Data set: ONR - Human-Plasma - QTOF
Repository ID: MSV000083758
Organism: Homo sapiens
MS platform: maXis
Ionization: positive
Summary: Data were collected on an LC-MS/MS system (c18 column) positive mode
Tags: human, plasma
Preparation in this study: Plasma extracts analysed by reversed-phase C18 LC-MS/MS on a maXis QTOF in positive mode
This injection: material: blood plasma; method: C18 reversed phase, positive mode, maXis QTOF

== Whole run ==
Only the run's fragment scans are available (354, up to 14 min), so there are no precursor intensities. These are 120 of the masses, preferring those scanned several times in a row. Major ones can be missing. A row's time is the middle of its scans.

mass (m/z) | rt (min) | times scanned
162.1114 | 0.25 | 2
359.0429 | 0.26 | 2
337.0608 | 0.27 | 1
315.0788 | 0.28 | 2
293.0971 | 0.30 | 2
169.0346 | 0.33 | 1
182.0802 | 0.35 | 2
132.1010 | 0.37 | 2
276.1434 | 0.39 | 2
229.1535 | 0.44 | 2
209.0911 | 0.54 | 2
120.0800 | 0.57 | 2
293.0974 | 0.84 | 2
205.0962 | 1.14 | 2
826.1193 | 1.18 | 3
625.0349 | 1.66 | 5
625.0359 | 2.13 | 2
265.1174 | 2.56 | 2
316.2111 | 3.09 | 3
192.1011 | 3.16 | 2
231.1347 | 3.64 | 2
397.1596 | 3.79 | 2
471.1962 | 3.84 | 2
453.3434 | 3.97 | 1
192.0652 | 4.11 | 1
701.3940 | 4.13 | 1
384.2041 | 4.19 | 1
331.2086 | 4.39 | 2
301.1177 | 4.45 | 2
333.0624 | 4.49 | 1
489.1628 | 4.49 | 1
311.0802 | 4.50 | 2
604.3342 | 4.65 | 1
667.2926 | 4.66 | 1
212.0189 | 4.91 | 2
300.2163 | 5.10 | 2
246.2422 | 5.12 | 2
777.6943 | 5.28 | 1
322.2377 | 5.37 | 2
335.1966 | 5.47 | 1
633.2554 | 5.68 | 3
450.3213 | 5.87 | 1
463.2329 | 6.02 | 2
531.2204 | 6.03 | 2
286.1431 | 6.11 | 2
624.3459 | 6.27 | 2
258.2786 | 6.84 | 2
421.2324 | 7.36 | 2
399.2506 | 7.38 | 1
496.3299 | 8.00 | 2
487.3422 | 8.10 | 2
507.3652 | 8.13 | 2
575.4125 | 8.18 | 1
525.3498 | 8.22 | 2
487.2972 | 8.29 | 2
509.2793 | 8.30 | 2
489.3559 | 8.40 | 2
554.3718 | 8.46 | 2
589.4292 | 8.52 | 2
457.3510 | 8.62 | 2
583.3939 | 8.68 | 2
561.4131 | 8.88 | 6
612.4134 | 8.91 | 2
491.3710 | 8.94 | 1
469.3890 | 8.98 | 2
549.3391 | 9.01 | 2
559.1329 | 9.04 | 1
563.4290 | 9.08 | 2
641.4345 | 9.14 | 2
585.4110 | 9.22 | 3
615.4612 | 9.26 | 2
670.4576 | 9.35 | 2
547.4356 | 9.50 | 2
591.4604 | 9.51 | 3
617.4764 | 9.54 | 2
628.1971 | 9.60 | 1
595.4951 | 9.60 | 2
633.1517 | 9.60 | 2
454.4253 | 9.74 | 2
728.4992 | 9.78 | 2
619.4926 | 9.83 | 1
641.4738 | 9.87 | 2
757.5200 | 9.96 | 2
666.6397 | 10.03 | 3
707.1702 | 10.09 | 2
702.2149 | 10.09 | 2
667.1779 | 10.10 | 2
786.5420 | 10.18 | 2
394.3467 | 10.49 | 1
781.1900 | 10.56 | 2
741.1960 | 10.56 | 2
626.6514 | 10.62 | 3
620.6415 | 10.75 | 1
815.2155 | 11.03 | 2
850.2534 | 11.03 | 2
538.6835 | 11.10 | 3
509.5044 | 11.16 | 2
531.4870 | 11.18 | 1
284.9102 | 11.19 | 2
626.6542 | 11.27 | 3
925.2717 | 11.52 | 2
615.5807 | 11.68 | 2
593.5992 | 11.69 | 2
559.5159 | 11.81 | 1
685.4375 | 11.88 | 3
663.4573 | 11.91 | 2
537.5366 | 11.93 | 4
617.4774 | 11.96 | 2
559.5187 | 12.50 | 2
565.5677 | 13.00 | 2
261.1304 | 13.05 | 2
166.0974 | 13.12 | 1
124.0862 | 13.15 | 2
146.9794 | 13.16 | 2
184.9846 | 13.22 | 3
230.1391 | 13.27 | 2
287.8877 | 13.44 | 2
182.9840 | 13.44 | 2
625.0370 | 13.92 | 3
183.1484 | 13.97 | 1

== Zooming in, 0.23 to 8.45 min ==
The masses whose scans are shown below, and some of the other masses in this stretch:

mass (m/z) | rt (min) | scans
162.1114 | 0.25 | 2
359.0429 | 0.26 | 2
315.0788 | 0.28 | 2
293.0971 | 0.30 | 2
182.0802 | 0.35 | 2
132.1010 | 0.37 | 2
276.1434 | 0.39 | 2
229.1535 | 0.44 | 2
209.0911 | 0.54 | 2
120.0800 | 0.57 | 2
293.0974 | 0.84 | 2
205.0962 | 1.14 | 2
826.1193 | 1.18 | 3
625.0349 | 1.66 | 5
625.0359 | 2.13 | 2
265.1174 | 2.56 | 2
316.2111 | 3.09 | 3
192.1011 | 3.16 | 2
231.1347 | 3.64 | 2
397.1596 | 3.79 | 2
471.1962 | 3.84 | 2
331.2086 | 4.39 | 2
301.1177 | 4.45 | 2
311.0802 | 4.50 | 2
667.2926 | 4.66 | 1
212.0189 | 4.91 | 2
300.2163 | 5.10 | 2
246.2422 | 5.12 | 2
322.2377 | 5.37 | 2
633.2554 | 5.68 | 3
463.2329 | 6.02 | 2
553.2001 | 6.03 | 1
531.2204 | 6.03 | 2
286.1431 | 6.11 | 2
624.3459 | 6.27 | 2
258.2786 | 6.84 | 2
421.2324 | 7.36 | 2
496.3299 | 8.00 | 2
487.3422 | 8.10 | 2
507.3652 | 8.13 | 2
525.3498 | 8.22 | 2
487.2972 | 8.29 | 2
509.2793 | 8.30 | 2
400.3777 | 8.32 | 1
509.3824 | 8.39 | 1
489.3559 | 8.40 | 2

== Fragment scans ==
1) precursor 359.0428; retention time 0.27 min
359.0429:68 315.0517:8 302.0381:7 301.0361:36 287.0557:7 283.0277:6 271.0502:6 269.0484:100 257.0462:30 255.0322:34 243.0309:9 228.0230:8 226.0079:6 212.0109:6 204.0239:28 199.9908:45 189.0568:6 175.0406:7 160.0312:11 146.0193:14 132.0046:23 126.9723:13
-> Tentatively Uric acid, O=c1[nH]c(=O)c2[nH]c(O)nc2[nH]1 (C5H4N4O3, [2M+Na]+). Another ion of the same compound would help confirm this.
Peaks: 269.0484 C8H6N8NaO2+ | 301.0361 C8H6N8NaO4+ | 315.0517 C9H8N8NaO4+ | 359.0429 C10H8N8NaO6+ (precursor)

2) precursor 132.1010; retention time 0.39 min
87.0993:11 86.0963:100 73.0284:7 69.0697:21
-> Likely Isoleucine, CCC(C)C(N)C(=O)O or a close isomer (C6H13NO2, [M+H]+).
Peaks: 69.0697 C5H9+ | 73.0284 C3H5O2+ | 86.0963 C5H12N+

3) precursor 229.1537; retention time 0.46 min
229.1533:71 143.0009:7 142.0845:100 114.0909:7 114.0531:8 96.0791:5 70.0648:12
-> Tentatively Tmap, CC(C(=O)N1CCCC1C(=O)[O-])[N+](C)(C)C (C11H21N2O3, [M]+).
Peaks: 70.0648 C4H8N+ | 96.0791 C6H10N+ | 114.0531 C5H8NO2+ | 114.0909 C6H12NO+ | 142.0845 C7H12NO2+ | 229.1533 C11H21N2O3+ (precursor)
Ranked candidates: Tmap, CC(C(=O)N1CCCC1C(=O)[O-])[N+](C)(C)C as [M]+ 0.67 | C[N+](C)(C)CCC(=O)N1CCCC1C(=O)O as [M]+ (in silico) 0.03 | something else 0.30

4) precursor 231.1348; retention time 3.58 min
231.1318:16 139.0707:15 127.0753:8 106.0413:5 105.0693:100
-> Tentatively 2-N-[(2-methylphenyl)methyl]-1,3,5-triazine-2,4,6-triamine, Cc1ccccc1CNc1nc(N)nc(N)n1 (C11H14N6, [M+H]+).
Ranked candidates for C11H14N6 [M+H]+: 2-N-[(2-methylphenyl)methyl]-1,3,5-triazine-2,4,6-triamine, Cc1ccccc1CNc1nc(N)nc(N)n1 0.51 | 2-N-[(4-methylphenyl)methyl]-1,3,5-triazine-2,4,6-triamine, Cc1ccc(CNc2nc(N)nc(N)n2)cc1 0.04 | something else 0.45

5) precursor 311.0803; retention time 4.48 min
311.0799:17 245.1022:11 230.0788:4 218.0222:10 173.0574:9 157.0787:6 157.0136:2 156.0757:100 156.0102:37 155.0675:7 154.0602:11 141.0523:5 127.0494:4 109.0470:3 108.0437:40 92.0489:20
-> [M+H]+ of C12H14N4O4S, probably Sulfadimethoxine, COc1cc(NS(=O)(=O)c2ccc(N)cc2)nc(OC)n1.
Peaks: 92.0489 C6H6N+ from *c1ccc(N)cc1 | 108.0437 C6H6NO+ | 154.0602 C6H8N3O2+ from *Nc1cc(OC)nc(OC)n1 | 156.0102 C6H6NO2S+ from *S(=O)(=O)c1ccc(N)cc1 | 156.0757 C6H10N3O2+ from *Nc1cc(OC)nc(OC)n1 | 218.0222 C6H8N3O4S+ from *S(=O)(=O)Nc1cc(OC)nc(OC)n1 | 245.1022 C12H13N4O2+ | 311.0799 C12H15N4O4S+ (precursor)
Ranked candidates for C12H14N4O4S [M+H]+: Sulfadimethoxine, COc1cc(NS(=O)(=O)c2ccc(N)cc2)nc(OC)n1 0.79 | sulphamoprine, COc1cc(OC)nc(NS(=O)(=O)c2ccc(N)cc2)n1 0.09 | Sulfadoxine, COc1ncnc(NS(=O)(=O)c2ccc(N)cc2)c1OC 0.05 | something else 0.07

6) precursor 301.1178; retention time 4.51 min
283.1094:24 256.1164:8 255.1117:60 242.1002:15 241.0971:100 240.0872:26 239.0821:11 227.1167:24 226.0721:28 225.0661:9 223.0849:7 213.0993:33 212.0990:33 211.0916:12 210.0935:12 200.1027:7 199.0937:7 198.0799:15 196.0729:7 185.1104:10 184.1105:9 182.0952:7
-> C16H17N2O4+; most likely C16H16N2O4 as [M+H]+. No structure assigned.
Peaks: 182.0952 C13H12N+ | 184.1105 C13H14N+ | 196.0729 C13H10NO+ | 213.0993 C13H13N2O+ | 223.0849 C14H11N2O+ | 225.0661 C13H9N2O2+ | 227.1167 C14H15N2O+ | 239.0821 C14H11N2O2+ | 241.0971 C14H13N2O2+ | 255.1117 C15H15N2O2+

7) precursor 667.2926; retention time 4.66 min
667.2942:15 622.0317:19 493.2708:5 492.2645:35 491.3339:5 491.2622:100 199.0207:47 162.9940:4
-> Best ion formula, uncertain: C31H48NaO14+.

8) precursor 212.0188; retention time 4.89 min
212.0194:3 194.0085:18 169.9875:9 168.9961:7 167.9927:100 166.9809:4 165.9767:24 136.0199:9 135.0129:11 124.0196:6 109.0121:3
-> [M+H]+ of C9H9NOS2, probably 2-(1,3-benzothiazol-2-ylsulfanyl)ethanol, OCCSc1nc2ccccc2s1.
Peaks: 124.0196 C6H6NS+ | 136.0199 C7H6NS+ from *c1nc2ccccc2s1 | 165.9767 C7H4NS2+ | 167.9927 C7H6NS2+ | 194.0085 C9H8NS2+ | 212.0194 C9H10NOS2+ (precursor)
Ranked candidates for C9H9NOS2 [M+H]+: 2-(1,3-benzothiazol-2-ylsulfanyl)ethanol, OCCSc1nc2ccccc2s1 0.73 | 1-(1,3-benzothiazol-2-ylsulfanyl)ethanol, CC(O)Sc1nc2ccccc2s1 0.03 | 2-(2,1-benzothiazol-3-ylsulfanyl)ethanol, OCCSc1snc2ccccc12 0.03 | something else 0.21

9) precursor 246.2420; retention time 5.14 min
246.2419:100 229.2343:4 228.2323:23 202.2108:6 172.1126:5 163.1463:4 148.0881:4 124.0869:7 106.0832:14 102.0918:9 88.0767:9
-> The ion is C14H32NO2+. This scan alone may not settle the call.

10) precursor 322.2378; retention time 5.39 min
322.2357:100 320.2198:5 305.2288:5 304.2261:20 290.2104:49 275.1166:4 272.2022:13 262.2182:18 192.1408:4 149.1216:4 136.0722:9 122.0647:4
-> C19H32NO3+; most likely C19H31NO3 as [M+H]+. No structure assigned. This scan alone may not settle the call.
Peaks: 290.2104 C18H28NO2+ | 304.2261 C19H30NO2+ | 322.2357 C19H32NO3+ (precursor)
Ranked candidates for C19H31NO3 [M+H]+: methyl 12-(5-hydroxy-6-methyl-2-pyridinyl)dodecanoate, COC(=O)CCCCCCCCCCCc1ccc(O)c(C)n1 0.24 | something else 0.76

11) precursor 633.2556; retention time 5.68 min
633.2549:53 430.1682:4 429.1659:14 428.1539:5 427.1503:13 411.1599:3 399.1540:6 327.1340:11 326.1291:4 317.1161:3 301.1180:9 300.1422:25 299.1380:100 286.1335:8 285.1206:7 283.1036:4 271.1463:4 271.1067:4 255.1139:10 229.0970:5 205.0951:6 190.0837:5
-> Best ion formula, uncertain: C33H37N4O9+.
Peaks: 205.0951 C11H13N2O2+ | 229.0970 C13H13N2O2+ | 255.1139 C20H15+ | 285.1206 C16H17N2O3+ | 286.1335 C19H16N3+ | 299.1380 C17H19N2O3+ | 633.2549 C33H37N4O9+ (precursor)

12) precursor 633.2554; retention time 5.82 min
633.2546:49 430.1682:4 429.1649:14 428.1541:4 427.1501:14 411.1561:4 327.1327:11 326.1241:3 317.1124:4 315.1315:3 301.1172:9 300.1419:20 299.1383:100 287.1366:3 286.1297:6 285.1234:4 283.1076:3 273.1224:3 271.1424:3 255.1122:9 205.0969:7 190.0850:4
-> Best ion formula, uncertain: C33H37N4O9+.
Peaks: 205.0969 C11H13N2O2+ | 255.1122 C15H15N2O2+ | 301.1172 C16H17N2O4+ | 327.1327 C18H19N2O4+ | 633.2546 C33H37N4O9+ (precursor)

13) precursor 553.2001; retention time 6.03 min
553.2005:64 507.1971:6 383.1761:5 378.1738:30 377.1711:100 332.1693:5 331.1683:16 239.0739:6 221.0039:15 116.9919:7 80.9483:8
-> Tentative formulas, best first: C25H33N2O12+ 0.31.

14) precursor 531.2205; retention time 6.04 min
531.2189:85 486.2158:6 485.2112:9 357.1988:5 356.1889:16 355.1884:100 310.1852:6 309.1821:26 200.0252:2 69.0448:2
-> C26H36NaO10+; most likely C26H36O10 as [M+Na]+. No structure assigned.
Peaks: 357.1988 C20H30NaO4+ | 485.2112 C25H34NaO8+ | 531.2189 C26H36NaO10+ (precursor)

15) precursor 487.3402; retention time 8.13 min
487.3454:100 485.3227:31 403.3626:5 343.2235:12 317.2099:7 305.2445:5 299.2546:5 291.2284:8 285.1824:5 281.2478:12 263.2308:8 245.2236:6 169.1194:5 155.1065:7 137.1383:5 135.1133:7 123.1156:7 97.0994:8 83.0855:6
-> By mass alone: 97.0994 C7H13+, 83.0855 C6H11+.

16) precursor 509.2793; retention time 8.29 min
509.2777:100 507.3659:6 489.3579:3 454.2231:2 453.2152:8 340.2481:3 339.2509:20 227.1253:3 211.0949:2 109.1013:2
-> Best ion formula, uncertain: C29H43NaO4P+. Another ion of the same compound would help confirm this.

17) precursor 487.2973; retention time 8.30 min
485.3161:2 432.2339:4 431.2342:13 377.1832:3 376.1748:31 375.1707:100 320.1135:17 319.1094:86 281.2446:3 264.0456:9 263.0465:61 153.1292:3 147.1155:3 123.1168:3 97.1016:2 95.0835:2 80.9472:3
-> Tentatively CC(C)(C)c1cc2c(c(C(C)(C)C)c1)OP(=O)(O)Oc1c(cc(C(C)(C)C)cc1C(C)(C)C)C2 (C29H43O4P, [M+H]+).
Peaks: 319.1094 C17H20O4P+ | 375.1707 C21H28O4P+ | 431.2342 C25H36O4P+
Ranked candidates for C29H43O4P [M+H]+: CC(C)(C)c1cc2c(c(C(C)(C)C)c1)OP(=O)(O)Oc1c(cc(C(C)(C)C)cc1C(C)(C)C)C2 0.58 | something else 0.42

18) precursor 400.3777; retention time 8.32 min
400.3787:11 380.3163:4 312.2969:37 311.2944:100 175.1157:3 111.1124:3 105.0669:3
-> The ion is C24H50NO3+. This scan alone may not settle the call.
Peaks: 311.2944 C20H39O2+ | 400.3787 C24H50NO3+ (precursor)
Ranked candidates for C24H50NO3 [M]+: 2-hydroxyethyl-dimethyl-(2-octadecanoyloxyethyl)azanium, CCCCCCCCCCCCCCCCCC(=O)OCC[N+](C)(C)CCO 0.42 | something else 0.58

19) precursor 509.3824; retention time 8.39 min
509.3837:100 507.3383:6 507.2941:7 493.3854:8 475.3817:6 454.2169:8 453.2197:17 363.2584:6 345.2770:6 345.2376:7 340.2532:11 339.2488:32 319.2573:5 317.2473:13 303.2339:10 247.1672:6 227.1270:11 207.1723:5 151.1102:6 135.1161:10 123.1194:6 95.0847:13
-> Best ion formula, uncertain: C30H53O6+.
Peaks: 95.0847 C7H11+ | 135.1161 C10H15+ | 151.1102 C10H15O+ | 207.1723 C14H23O+ | 227.1270 C12H19O4+ | 247.1672 C16H23O2+ | 317.2473 C21H33O2+ | 339.2488 C20H35O4+ | 345.2770 C23H37O2+ | 509.3837 C30H53O6+ (precursor)
Ranked candidates for C30H52O6 [M+H]+: CC(C)=CCCC(C)(O)C1CCC(C)(C2CCC(C3(C)CCC(C4(C)CCC(C(C)(C)O)O4)O3)O2)O1 0.10 | something else 0.90

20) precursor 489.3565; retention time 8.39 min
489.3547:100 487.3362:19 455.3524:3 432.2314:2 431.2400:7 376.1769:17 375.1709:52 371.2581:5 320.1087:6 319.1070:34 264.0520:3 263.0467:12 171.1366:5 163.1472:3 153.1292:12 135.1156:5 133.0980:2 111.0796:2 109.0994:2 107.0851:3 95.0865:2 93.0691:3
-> By mass alone: 163.1472 C12H19+, 107.0851 C8H11+.

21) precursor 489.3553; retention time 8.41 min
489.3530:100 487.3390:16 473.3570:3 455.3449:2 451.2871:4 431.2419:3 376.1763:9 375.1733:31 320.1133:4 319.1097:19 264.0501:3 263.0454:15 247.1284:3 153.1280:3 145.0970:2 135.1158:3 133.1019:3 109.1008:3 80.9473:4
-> By mass alone: 135.1158 C10H15+, 109.1008 C8H13+.

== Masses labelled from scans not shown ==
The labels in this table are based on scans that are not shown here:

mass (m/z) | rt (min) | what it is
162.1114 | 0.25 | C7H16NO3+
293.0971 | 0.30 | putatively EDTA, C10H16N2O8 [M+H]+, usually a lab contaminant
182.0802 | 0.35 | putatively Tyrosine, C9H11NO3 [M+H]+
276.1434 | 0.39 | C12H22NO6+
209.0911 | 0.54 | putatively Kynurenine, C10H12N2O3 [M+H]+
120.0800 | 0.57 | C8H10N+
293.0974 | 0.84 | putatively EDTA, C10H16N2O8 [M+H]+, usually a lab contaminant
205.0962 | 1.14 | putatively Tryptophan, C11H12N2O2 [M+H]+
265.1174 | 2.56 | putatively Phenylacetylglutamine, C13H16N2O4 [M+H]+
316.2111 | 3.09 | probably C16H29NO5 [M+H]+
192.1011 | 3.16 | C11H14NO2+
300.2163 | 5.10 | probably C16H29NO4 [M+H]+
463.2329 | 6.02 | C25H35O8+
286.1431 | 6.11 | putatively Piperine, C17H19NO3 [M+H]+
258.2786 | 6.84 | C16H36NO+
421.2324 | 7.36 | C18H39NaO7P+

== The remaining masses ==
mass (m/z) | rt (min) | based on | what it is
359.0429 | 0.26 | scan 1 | tentatively Uric acid, C5H4N4O3 [2M+Na]+
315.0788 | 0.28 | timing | probably [M+Na]+ of the molecule that gives 293.0971 (putatively EDTA), usually a lab contaminant
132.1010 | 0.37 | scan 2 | likely Isoleucine or an isomer, C6H13NO2 [M+H]+
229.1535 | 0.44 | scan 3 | tentatively Tmap, C11H21N2O3 [M]+
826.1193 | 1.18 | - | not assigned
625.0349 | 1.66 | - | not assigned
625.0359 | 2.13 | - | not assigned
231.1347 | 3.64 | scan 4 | tentatively 2-N-[(2-methylphenyl)methyl]-1,3,5-triazine-2,4,6-triamine, C11H14N6 [M+H]+
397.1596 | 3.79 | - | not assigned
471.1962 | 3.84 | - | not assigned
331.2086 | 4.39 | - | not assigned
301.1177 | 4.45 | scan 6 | probably C16H16N2O4 [M+H]+
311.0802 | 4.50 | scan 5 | likely Sulfadimethoxine, C12H14N4O4S [M+H]+, often an added standard
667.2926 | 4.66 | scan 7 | tentatively C31H48NaO14+
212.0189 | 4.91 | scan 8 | likely 2-(1,3-benzothiazol-2-ylsulfanyl)ethanol, C9H9NOS2 [M+H]+, usually a lab contaminant
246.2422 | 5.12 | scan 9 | probably C14H32NO2+
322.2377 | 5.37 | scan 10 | probably C19H31NO3 [M+H]+
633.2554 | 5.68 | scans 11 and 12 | tentatively C33H37N4O9+
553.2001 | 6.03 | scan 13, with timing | probably [M+2Na-H]+ of the molecule that gives 531.2204 (C26H36O10)
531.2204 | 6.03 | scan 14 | probably C26H36O10 [M+Na]+
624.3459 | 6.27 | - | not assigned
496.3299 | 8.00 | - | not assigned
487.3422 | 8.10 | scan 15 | not assigned
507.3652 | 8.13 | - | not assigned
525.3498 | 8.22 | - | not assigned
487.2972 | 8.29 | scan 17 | tentatively CC(C)(C)c1cc2c(c(C(C)(C)C)c1)OP(=O)(O)Oc1c(cc(C(C)(C)C)cc1C(C)(C)C)C2, C29H43O4P [M+H]+, usually a lab contaminant
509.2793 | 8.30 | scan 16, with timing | probably [M+Na]+ of the molecule that gives 487.2972 (C29H43O4P), usually a lab contaminant
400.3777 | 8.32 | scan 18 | probably C24H50NO3+
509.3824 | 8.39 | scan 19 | tentatively C30H53O6+
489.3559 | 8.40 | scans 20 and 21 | not assigned

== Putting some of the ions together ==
- At 0.30 min, 2 masses probably come from one molecule, putatively EDTA (C10H16N2O8), usually a lab contaminant: 293.0971 [M+H]+ and 315.0788 [M+Na]+.
- At 6.03 min, 2 masses probably come from one molecule, C26H36O10: 531.2204 [M+Na]+ and 553.2001 [M+2Na-H]+.
- At 8.29 min, 2 masses probably come from one molecule, tentatively CC(C)(C)c1cc2c(c(C(C)(C)C)c1)OP(=O)(O)Oc1c(cc(C(C)(C)C)cc1C(C)(C)C)C2 (C29H43O4P), usually a lab contaminant: 487.2972 [M+H]+ and 509.2793 [M+Na]+.